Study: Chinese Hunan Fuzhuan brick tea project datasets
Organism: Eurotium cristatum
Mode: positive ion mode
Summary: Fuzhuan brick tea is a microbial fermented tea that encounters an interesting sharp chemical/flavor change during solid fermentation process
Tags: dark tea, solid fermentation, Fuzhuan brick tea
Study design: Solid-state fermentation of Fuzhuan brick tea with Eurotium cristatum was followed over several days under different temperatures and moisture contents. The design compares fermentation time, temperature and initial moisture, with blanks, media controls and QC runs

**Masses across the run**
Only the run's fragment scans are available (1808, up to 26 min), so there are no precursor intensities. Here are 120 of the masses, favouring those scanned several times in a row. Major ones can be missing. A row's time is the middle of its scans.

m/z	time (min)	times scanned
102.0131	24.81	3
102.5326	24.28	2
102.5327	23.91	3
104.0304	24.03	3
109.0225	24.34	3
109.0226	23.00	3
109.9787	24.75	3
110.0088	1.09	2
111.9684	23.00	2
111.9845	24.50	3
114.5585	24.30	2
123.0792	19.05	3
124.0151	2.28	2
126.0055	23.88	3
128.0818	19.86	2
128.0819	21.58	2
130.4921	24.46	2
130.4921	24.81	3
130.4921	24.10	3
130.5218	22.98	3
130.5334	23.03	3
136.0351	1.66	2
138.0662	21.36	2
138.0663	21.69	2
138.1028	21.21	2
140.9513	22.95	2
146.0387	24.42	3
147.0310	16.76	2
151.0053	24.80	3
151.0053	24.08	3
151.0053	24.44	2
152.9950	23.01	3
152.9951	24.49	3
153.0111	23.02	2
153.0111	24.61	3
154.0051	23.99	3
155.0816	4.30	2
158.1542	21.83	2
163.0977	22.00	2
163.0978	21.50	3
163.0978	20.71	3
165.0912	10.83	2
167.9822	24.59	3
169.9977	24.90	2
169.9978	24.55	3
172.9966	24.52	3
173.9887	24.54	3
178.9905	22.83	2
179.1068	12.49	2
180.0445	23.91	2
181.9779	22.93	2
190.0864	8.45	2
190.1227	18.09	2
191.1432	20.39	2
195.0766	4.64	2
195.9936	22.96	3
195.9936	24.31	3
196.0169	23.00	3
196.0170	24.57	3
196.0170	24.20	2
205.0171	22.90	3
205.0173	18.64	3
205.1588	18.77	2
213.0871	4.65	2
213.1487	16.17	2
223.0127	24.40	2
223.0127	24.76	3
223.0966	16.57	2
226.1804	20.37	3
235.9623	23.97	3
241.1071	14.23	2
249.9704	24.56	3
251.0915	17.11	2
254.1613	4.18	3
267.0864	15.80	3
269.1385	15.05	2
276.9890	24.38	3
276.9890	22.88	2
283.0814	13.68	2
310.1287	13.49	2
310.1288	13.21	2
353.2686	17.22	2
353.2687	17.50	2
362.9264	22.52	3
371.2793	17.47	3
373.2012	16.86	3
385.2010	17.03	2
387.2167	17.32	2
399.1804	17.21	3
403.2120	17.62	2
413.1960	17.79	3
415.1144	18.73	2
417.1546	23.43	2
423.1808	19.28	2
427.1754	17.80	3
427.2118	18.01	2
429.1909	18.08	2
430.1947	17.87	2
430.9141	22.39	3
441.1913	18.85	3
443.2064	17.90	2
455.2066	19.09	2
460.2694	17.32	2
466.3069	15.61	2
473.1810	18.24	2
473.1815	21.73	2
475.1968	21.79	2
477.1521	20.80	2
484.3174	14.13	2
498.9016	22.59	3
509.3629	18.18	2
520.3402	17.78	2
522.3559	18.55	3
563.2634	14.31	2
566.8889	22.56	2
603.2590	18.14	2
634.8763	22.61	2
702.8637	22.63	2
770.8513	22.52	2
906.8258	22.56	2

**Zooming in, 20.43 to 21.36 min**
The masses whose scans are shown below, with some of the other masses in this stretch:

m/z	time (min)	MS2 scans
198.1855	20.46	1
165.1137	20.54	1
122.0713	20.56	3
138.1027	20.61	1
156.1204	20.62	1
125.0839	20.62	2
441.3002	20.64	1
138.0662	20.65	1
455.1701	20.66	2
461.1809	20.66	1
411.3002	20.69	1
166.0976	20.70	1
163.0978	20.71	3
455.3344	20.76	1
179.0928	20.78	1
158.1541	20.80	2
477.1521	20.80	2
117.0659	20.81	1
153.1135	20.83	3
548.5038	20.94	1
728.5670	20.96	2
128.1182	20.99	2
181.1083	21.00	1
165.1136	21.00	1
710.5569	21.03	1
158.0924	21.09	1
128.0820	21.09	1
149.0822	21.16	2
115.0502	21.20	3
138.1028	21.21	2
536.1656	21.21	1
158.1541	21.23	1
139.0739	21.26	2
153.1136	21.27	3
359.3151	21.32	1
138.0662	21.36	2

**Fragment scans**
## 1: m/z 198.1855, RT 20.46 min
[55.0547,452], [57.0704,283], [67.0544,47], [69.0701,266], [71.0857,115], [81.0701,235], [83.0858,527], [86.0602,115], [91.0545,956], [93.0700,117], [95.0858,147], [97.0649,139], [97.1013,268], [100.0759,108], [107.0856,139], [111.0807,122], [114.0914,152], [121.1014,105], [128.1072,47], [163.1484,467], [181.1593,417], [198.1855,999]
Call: Ion formula C12H24NO+; adduct and structure open. Confidence 1.00. Class: Fatty Acyls.
Possible structures for C12H25NO2 [M+H-H2O]+ (probability): 3-hydroxydodecanamide, CCCCCCCCCC(O)CC(N)=O (0.07); CCCCCCC(O)CCCCC(N)=O (in silico) (0.03); none of these (0.90)
Fragment ions: m/z 55.0547 C4H7+; m/z 57.0704 C4H9+; m/z 67.0544 C5H7+; m/z 69.0701 C5H9+; m/z 71.0857 C5H11+; m/z 81.0701 C6H9+; m/z 83.0858 C6H11+; m/z 86.0602 C4H8NO+; m/z 91.0545 C7H7+; m/z 93.0700 C7H9+; m/z 95.0858 C7H11+; m/z 97.0649 C6H9O+; m/z 97.1013 C7H13+; m/z 100.0759 C5H10NO+ (loss of C7H14); m/z 107.0856 C8H11+; m/z 111.0807 C7H11O+ (loss of C5H13N); m/z 114.0914 C6H12NO+ (loss of C6H12); m/z 121.1014 C9H13+; m/z 128.1072 C7H14NO+ (loss of C5H10); m/z 163.1484 C12H19+ (loss of H2O + NH3); m/z 181.1593 C12H21O+ (loss of NH3); m/z 198.1855 C12H24NO+ precursor

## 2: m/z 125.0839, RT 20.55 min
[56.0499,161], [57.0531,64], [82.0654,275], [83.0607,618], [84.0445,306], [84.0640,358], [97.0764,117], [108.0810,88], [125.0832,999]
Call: Low-mass fragments fit 108.0810 C7H10N+, 97.0764 C5H9N2+, 84.0445 C4H6NO+, 83.0607 C4H7N2+, 82.0654 C5H8N+, 56.0499 C3H6N+. Formula: undetermined. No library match.

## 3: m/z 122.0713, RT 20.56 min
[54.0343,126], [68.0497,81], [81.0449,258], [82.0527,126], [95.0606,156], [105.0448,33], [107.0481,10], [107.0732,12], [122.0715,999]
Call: Ion formula C6H8N3+; adduct and structure open. Confidence 1.00.
Fragment ions: m/z 54.0343 C3H4N+ (loss of C3H4N2); m/z 68.0497 C4H6N+ (loss of C2H2N2); m/z 81.0449 C4H5N2+ (loss of C2H3N); m/z 95.0606 C5H7N2+ (loss of HCN); m/z 105.0448 C6H5N2+ (loss of NH3); m/z 122.0715 C6H8N3+ precursor

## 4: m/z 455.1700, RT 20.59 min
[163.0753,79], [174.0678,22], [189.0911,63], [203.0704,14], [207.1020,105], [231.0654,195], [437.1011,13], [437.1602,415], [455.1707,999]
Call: Tentative composition C25H27O8+. Confidence 0.67.
Fragment ions: m/z 163.0753 C10H11O2+; m/z 189.0911 C12H13O2+; m/z 207.1020 C12H15O3+; m/z 231.0654 C13H11O4+; m/z 437.1602 C25H25O7+ (loss of H2O); m/z 455.1707 C25H27O8+ precursor

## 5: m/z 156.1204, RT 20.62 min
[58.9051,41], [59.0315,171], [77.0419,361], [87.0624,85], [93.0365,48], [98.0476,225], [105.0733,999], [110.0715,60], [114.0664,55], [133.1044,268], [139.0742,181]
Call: Formula: undetermined. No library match.

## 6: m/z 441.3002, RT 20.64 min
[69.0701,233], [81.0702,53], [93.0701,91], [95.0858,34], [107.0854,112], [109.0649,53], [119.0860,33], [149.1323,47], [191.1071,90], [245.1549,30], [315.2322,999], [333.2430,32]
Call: Tentative composition C28H41O4+. Confidence 0.88.
Fragment ions: m/z 69.0701 C5H9+; m/z 81.0702 C6H9+; m/z 93.0701 C7H9+; m/z 107.0854 C8H11+; m/z 109.0649 C7H9O+; m/z 149.1323 C11H17+; m/z 191.1071 C12H15O2+; m/z 315.2322 C21H31O2+

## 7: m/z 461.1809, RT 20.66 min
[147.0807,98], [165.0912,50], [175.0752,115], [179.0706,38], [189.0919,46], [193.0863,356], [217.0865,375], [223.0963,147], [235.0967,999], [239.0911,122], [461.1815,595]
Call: Ion formula C24H29O9+; adduct and structure open. Confidence 0.98.
Fragment ions: m/z 147.0807 C10H11O+; m/z 165.0912 C10H13O2+; m/z 175.0752 C11H11O2+; m/z 189.0919 C12H13O2+; m/z 193.0863 C11H13O3+; m/z 217.0865 C13H13O3+; m/z 223.0963 C12H15O4+; m/z 235.0967 C13H15O4+; m/z 239.0911 C12H15O5+; m/z 461.1815 C24H29O9+ precursor

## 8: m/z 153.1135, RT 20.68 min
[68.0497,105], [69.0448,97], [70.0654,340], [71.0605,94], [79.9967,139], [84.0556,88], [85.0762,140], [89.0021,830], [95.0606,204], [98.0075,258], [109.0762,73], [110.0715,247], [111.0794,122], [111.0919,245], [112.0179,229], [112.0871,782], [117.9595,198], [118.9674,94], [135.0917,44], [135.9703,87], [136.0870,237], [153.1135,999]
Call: Ion formula C7H13N4+; adduct and structure open. Confidence 0.97.
Fragment ions: m/z 68.0497 C4H6N+ (loss of C3H7N3); m/z 69.0448 C3H5N2+ (loss of C4H8N2); m/z 70.0654 C4H8N+ (loss of C3H5N3); m/z 71.0605 C3H7N2+ (loss of C4H6N2); m/z 84.0556 C3H6N3+ (loss of C4H7N); m/z 85.0762 C4H9N2+ (loss of C3H4N2); m/z 95.0606 C5H7N2+ (loss of C2H6N2); m/z 109.0762 C6H9N2+ (loss of CH4N2); m/z 110.0715 C5H8N3+ (loss of C2H5N); m/z 111.0919 C6H11N2+ (loss of CH2N2); m/z 112.0871 C5H10N3+ (loss of C2H3N); m/z 136.0870 C7H10N3+ (loss of NH3); m/z 153.1135 C7H13N4+ precursor

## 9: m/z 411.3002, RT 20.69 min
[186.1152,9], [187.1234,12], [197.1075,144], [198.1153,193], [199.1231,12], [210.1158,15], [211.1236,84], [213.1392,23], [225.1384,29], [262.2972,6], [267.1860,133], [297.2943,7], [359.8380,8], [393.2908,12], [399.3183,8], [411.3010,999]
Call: Tentative composition C26H39N2O2+. Confidence 0.55.
Fragment ions: m/z 187.1234 C12H15N2+; m/z 197.1075 C13H13N2+; m/z 198.1153 C13H14N2+•; m/z 199.1231 C13H15N2+; m/z 211.1236 C14H15N2+; m/z 213.1392 C14H17N2+; m/z 225.1384 C15H17N2+; m/z 267.1860 C18H23N2+; m/z 393.2908 C26H37N2O+ (loss of H2O); m/z 411.3010 C26H39N2O2+ precursor

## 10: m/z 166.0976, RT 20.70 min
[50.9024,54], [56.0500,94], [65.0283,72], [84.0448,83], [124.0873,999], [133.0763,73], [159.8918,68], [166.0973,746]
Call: Likely formula C8H11N3O ([M+H]+, ion C8H12N3O+). Confidence 0.96.
Possible structures for C8H11N3O [M+H]+ (probability): CC(=O)Nc1ccc(C)c(N)n1 (in silico) (0.05); CC(=O)Nc1cc(C)cc(N)n1 (in silico) (0.03); CC(=O)Nc1nc(N)ccc1C (in silico) (0.03); none of these (0.89)
Fragment ions: m/z 56.0500 C3H6N+; m/z 84.0448 C4H6NO+ (loss of C4H6N2); m/z 124.0873 C6H10N3+ (loss of C2H2O); m/z 166.0973 C8H12N3O+ precursor

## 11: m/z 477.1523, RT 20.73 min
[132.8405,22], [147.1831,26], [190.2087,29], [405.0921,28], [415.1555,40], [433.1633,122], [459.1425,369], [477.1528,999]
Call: Ion formula C25H26NaO8+; adduct and structure open. Confidence 0.96.
Fragment ions: m/z 433.1633 C24H26NaO6+ (loss of CO2); m/z 459.1425 C25H24NaO7+ (loss of H2O); m/z 477.1528 C25H26NaO8+ precursor

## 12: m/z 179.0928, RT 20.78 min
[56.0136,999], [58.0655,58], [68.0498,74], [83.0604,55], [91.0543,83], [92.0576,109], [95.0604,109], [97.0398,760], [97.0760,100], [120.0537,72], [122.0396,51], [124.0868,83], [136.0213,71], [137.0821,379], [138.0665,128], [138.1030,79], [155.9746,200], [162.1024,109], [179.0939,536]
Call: Ion formula C8H11N4O+; adduct and structure open. Confidence 0.93.
Fragment ions: m/z 56.0136 C2H2NO+; m/z 58.0655 C3H8N+; m/z 68.0498 C4H6N+; m/z 83.0604 C4H7N2+ (loss of C4H4N2O); m/z 95.0604 C5H7N2+ (loss of C3H4N2O); m/z 97.0398 C4H5N2O+ (loss of C4H6N2); m/z 97.0760 C5H9N2+ (loss of C3H2N2O); m/z 124.0868 C6H10N3+ (loss of C2HNO); m/z 137.0821 C6H9N4+ (loss of C2H2O); m/z 138.0665 C6H8N3O+ (loss of C2H3N); m/z 179.0939 C8H11N4O+ precursor

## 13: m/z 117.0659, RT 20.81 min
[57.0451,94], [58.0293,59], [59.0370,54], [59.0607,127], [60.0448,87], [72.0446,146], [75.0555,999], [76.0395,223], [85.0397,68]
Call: Likely formula C4H8N2O2 ([M+H]+, ion C4H9N2O2+). Confidence 0.94.
Possible structures for C4H8N2O2 [M+H]+ (probability): N-[(Z)-methoxyiminomethyl]acetamide, CON=CNC(C)=O (0.04); CC(=O)NNC(C)=O (0.04); methyl N'-acetylcarbamimidate, COC(N)=NC(C)=O (0.04); none of these (0.88)
Fragment ions: m/z 57.0451 C2H5N2+ (loss of C2H4O2); m/z 58.0293 C2H4NO+ (loss of C2H5NO); m/z 59.0607 C2H7N2+ (loss of C2H2O2); m/z 60.0448 C2H6NO+ (loss of C2H3NO); m/z 72.0446 C3H6NO+ (loss of CH3NO); m/z 75.0555 C2H7N2O+ (loss of C2H2O); m/z 76.0395 C2H6NO2+ (loss of C2H3N); m/z 85.0397 C3H5N2O+ (loss of CH4O)

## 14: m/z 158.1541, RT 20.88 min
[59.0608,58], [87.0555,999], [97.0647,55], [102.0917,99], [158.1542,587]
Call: Tentative composition C9H20NO+. A better scan would help confirm this. Much of the strong signal is not assigned to this ion.

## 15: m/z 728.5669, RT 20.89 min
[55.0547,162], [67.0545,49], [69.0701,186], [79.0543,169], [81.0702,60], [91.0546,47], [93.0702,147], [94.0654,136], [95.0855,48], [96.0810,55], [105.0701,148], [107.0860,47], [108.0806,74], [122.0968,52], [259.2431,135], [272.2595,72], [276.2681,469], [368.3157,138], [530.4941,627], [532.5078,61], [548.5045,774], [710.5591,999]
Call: Likely formula C41H77NO9 ([M+H]+, ion C41H78NO9+). Confidence 0.98.
Fragment ions: m/z 55.0547 C4H7+; m/z 67.0545 C5H7+; m/z 69.0701 C5H9+; m/z 79.0543 C6H7+; m/z 81.0702 C6H9+; m/z 91.0546 C7H7+; m/z 93.0702 C7H9+; m/z 94.0654 C6H8N+; m/z 95.0855 C7H11+; m/z 96.0810 C6H10N+; m/z 105.0701 C8H9+; m/z 107.0860 C8H11+; m/z 108.0806 C7H10N+; m/z 122.0968 C8H12N+; m/z 259.2431 C19H31+; m/z 272.2595 C16H34NO2+; m/z 368.3157 C22H42NO3+; m/z 530.4941 C35H64NO2+; m/z 548.5045 C35H66NO3+; m/z 710.5591 C41H76NO8+ (loss of H2O)

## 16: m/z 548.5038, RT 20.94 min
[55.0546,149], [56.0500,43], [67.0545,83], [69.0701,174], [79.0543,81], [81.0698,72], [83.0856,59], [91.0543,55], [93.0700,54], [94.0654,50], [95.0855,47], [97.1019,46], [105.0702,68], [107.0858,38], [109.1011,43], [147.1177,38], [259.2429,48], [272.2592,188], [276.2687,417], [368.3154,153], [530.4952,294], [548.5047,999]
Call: Ion formula C35H66NO3+; adduct and structure open. Confidence 1.00.
Fragment ions: m/z 55.0546 C4H7+; m/z 56.0500 C3H6N+; m/z 67.0545 C5H7+; m/z 69.0701 C5H9+; m/z 79.0543 C6H7+; m/z 81.0698 C6H9+; m/z 83.0856 C6H11+; m/z 91.0543 C7H7+; m/z 93.0700 C7H9+; m/z 94.0654 C6H8N+; m/z 95.0855 C7H11+; m/z 97.1019 C7H13+; m/z 105.0702 C8H9+; m/z 107.0858 C8H11+; m/z 109.1011 C8H13+; m/z 147.1177 C11H15+; m/z 259.2429 C19H31+; m/z 272.2592 C16H34NO2+; m/z 276.2687 C19H34N+; m/z 530.4952 C35H64NO2+ (loss of H2O); m/z 548.5047 C35H66NO3+ precursor

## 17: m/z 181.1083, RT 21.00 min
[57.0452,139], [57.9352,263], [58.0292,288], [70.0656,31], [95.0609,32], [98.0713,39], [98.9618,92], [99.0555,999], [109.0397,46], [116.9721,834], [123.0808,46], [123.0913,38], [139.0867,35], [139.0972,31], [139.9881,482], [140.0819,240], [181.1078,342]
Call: Ion formula C8H13N4O+; adduct and structure open. This ion alone may not settle the call. Confidence 0.98.
Fragment ions: m/z 57.0452 C2H5N2+; m/z 58.0292 C2H4NO+; m/z 99.0555 C4H7N2O+ (loss of C4H6N2); m/z 109.0397 C5H5N2O+ (loss of C3H8N2); m/z 140.0819 C6H10N3O+ (loss of C2H3N); m/z 181.1078 C8H13N4O+ precursor

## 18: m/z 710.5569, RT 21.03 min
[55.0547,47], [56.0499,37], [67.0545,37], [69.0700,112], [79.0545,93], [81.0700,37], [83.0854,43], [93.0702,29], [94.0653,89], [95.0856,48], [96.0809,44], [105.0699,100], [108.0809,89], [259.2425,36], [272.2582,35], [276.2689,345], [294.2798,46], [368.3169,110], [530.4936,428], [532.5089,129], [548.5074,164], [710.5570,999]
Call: Elutes with scan 15, and together they fit one molecule, C41H77NO9, as [M+H]+ there and [M+H-H2O]+ here. The ion is then C41H76NO8+.
Fragment ions: m/z 55.0547 C4H7+; m/z 56.0499 C3H6N+; m/z 67.0545 C5H7+; m/z 69.0700 C5H9+; m/z 79.0545 C6H7+; m/z 81.0700 C6H9+; m/z 83.0854 C6H11+; m/z 93.0702 C7H9+; m/z 94.0653 C6H8N+; m/z 95.0856 C7H11+; m/z 96.0809 C6H10N+; m/z 105.0699 C8H9+; m/z 108.0809 C7H10N+; m/z 259.2425 C19H31+; m/z 272.2582 C16H34NO2+; m/z 276.2689 C19H34N+; m/z 294.2798 C19H36NO+; m/z 368.3169 C22H42NO3+; m/z 530.4936 C35H64NO2+; m/z 532.5089 C35H66NO2+; m/z 710.5570 C41H76NO8+ precursor

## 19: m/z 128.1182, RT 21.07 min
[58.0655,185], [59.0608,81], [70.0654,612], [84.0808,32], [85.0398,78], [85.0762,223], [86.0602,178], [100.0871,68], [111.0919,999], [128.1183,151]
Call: Ion formula C6H14N3+; adduct and structure open. Confidence 1.00.
Fragment ions: m/z 58.0655 C3H8N+ (loss of C3H6N2); m/z 59.0608 C2H7N2+ (loss of C4H7N); m/z 70.0654 C4H8N+ (loss of C2H6N2); m/z 85.0762 C4H9N2+ (loss of C2H5N); m/z 100.0871 C4H10N3+ (loss of C2H4); m/z 111.0919 C6H11N2+ (loss of NH3); m/z 128.1183 C6H14N3+ precursor

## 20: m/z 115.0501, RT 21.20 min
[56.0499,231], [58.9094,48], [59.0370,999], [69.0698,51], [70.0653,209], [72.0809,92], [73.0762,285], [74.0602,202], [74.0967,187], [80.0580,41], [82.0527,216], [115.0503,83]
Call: Tentative composition C4H7N2O2+. Confidence 0.62.
Fragment ions: m/z 56.0499 C3H6N+ (loss of CHNO2); m/z 115.0503 C4H7N2O2+ precursor

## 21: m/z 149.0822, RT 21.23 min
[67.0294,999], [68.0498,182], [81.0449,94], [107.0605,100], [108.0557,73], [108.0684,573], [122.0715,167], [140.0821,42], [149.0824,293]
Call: Ion formula C7H9N4+; adduct and structure open. Confidence 1.00.
Fragment ions: m/z 67.0294 C3H3N2+ (loss of C4H6N2); m/z 68.0498 C4H6N+ (loss of C3H3N3); m/z 81.0449 C4H5N2+ (loss of C3H4N2); m/z 107.0605 C6H7N2+ (loss of CH2N2); m/z 108.0557 C5H6N3+ (loss of C2H3N); m/z 108.0684 C6H8N2+•; m/z 122.0715 C6H8N3+ (loss of HCN); m/z 149.0824 C7H9N4+ precursor

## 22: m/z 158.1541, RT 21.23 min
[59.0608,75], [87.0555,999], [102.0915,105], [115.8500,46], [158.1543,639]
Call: Tentative composition C9H20NO+. A better scan would help confirm this. Much of the strong signal is not assigned to this ion.

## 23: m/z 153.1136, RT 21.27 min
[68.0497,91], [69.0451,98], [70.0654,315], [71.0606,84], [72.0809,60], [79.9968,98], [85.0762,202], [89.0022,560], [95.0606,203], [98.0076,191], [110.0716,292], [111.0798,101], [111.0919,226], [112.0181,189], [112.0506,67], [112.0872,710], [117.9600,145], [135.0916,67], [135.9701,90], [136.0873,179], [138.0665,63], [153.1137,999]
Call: Ion formula C7H13N4+; adduct and structure open. Confidence 0.97.
Fragment ions: m/z 68.0497 C4H6N+ (loss of C3H7N3); m/z 69.0451 C3H5N2+ (loss of C4H8N2); m/z 70.0654 C4H8N+ (loss of C3H5N3); m/z 71.0606 C3H7N2+ (loss of C4H6N2); m/z 72.0809 C4H10N+ (loss of C3H3N3); m/z 85.0762 C4H9N2+ (loss of C3H4N2); m/z 95.0606 C5H7N2+ (loss of C2H6N2); m/z 110.0716 C5H8N3+ (loss of C2H5N); m/z 111.0919 C6H11N2+ (loss of CH2N2); m/z 112.0872 C5H10N3+ (loss of C2H3N); m/z 136.0873 C7H10N3+ (loss of NH3); m/z 153.1137 C7H13N4+ precursor

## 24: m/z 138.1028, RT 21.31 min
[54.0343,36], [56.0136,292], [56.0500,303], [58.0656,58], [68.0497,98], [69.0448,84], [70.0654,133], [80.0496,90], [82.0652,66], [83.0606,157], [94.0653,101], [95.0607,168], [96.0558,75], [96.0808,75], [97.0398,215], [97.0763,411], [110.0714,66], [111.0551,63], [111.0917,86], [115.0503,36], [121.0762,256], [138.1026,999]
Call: Ion formula C7H12N3+; adduct and structure open. Confidence 1.00.
Fragment ions: m/z 54.0343 C3H4N+ (loss of C4H8N2); m/z 56.0500 C3H6N+ (loss of C4H6N2); m/z 58.0656 C3H8N+ (loss of C4H4N2); m/z 68.0497 C4H6N+ (loss of C3H6N2); m/z 69.0448 C3H5N2+ (loss of C4H7N); m/z 70.0654 C4H8N+ (loss of C3H4N2); m/z 80.0496 C5H6N+ (loss of C2H6N2); m/z 82.0652 C5H8N+ (loss of C2H4N2); m/z 83.0606 C4H7N2+ (loss of C3H5N); m/z 94.0653 C6H8N+ (loss of CH4N2); m/z 95.0607 C5H7N2+ (loss of C2H5N); m/z 96.0558 C4H6N3+ (loss of C3H6); m/z 96.0808 C6H10N+ (loss of CH2N2); m/z 97.0763 C5H9N2+ (loss of C2H3N); m/z 110.0714 C5H8N3+ (loss of C2H4); m/z 111.0917 C6H11N2+ (loss of HCN); m/z 121.0762 C7H9N2+ (loss of NH3); m/z 138.1026 C7H12N3+ precursor

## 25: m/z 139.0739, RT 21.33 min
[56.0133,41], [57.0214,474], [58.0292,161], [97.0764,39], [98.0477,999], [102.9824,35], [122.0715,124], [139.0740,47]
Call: Low-mass fragments fit 122.0715 C6H8N3+. Formula: undetermined. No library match.

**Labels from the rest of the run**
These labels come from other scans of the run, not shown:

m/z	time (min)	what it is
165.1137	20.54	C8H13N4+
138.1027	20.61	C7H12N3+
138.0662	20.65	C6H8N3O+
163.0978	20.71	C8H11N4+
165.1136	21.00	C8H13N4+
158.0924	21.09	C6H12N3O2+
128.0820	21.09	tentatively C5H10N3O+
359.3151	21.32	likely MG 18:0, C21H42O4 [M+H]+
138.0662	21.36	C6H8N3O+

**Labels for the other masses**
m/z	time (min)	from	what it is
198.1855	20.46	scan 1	C12H24NO+
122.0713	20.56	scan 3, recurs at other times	C6H8N3+ (perhaps background, or a peak's tail)
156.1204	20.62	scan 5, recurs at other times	unknown (perhaps background, or a peak's tail)
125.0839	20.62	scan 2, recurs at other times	unknown (perhaps background, or a peak's tail)
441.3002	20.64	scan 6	tentatively C28H41O4+
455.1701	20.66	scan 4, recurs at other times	tentatively C25H27O8+ (perhaps background, or a peak's tail)
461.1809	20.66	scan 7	C24H29O9+
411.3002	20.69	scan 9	tentatively C26H39N2O2+
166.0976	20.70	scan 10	probably C8H11N3O [M+H]+
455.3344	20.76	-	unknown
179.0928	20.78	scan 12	C8H11N4O+
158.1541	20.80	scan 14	tentatively C9H20NO+ (the spectrum may be mixed)
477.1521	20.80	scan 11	C25H26NaO8+
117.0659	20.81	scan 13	probably C4H8N2O2 [M+H]+
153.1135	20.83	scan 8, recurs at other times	C7H13N4+ (perhaps background, or a peak's tail)
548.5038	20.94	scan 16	C35H66NO3+
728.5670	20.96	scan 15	probably C41H77NO9 [M+H]+
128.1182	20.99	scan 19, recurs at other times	C6H14N3+ (perhaps background, or a peak's tail)
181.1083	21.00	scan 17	probably C8H13N4O+
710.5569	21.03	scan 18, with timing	probably [M+H-H2O]+ of the molecule that gives 728.5670 (C41H77NO9)
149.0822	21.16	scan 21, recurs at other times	C7H9N4+ (perhaps background, or a peak's tail)
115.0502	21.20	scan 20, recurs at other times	tentatively C4H7N2O2+ (perhaps background, or a peak's tail)
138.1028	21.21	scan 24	C7H12N3+
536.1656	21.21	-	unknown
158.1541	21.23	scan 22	tentatively C9H20NO+ (the spectrum may be mixed)
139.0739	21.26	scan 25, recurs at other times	unknown (perhaps background, or a peak's tail)
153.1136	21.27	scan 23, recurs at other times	C7H13N4+ (perhaps background, or a peak's tail)

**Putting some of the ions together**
- At 20.96 min, 2 masses probably come from one molecule, C41H77NO9: 728.5670 [M+H]+ and 710.5569 [M+H-H2O]+.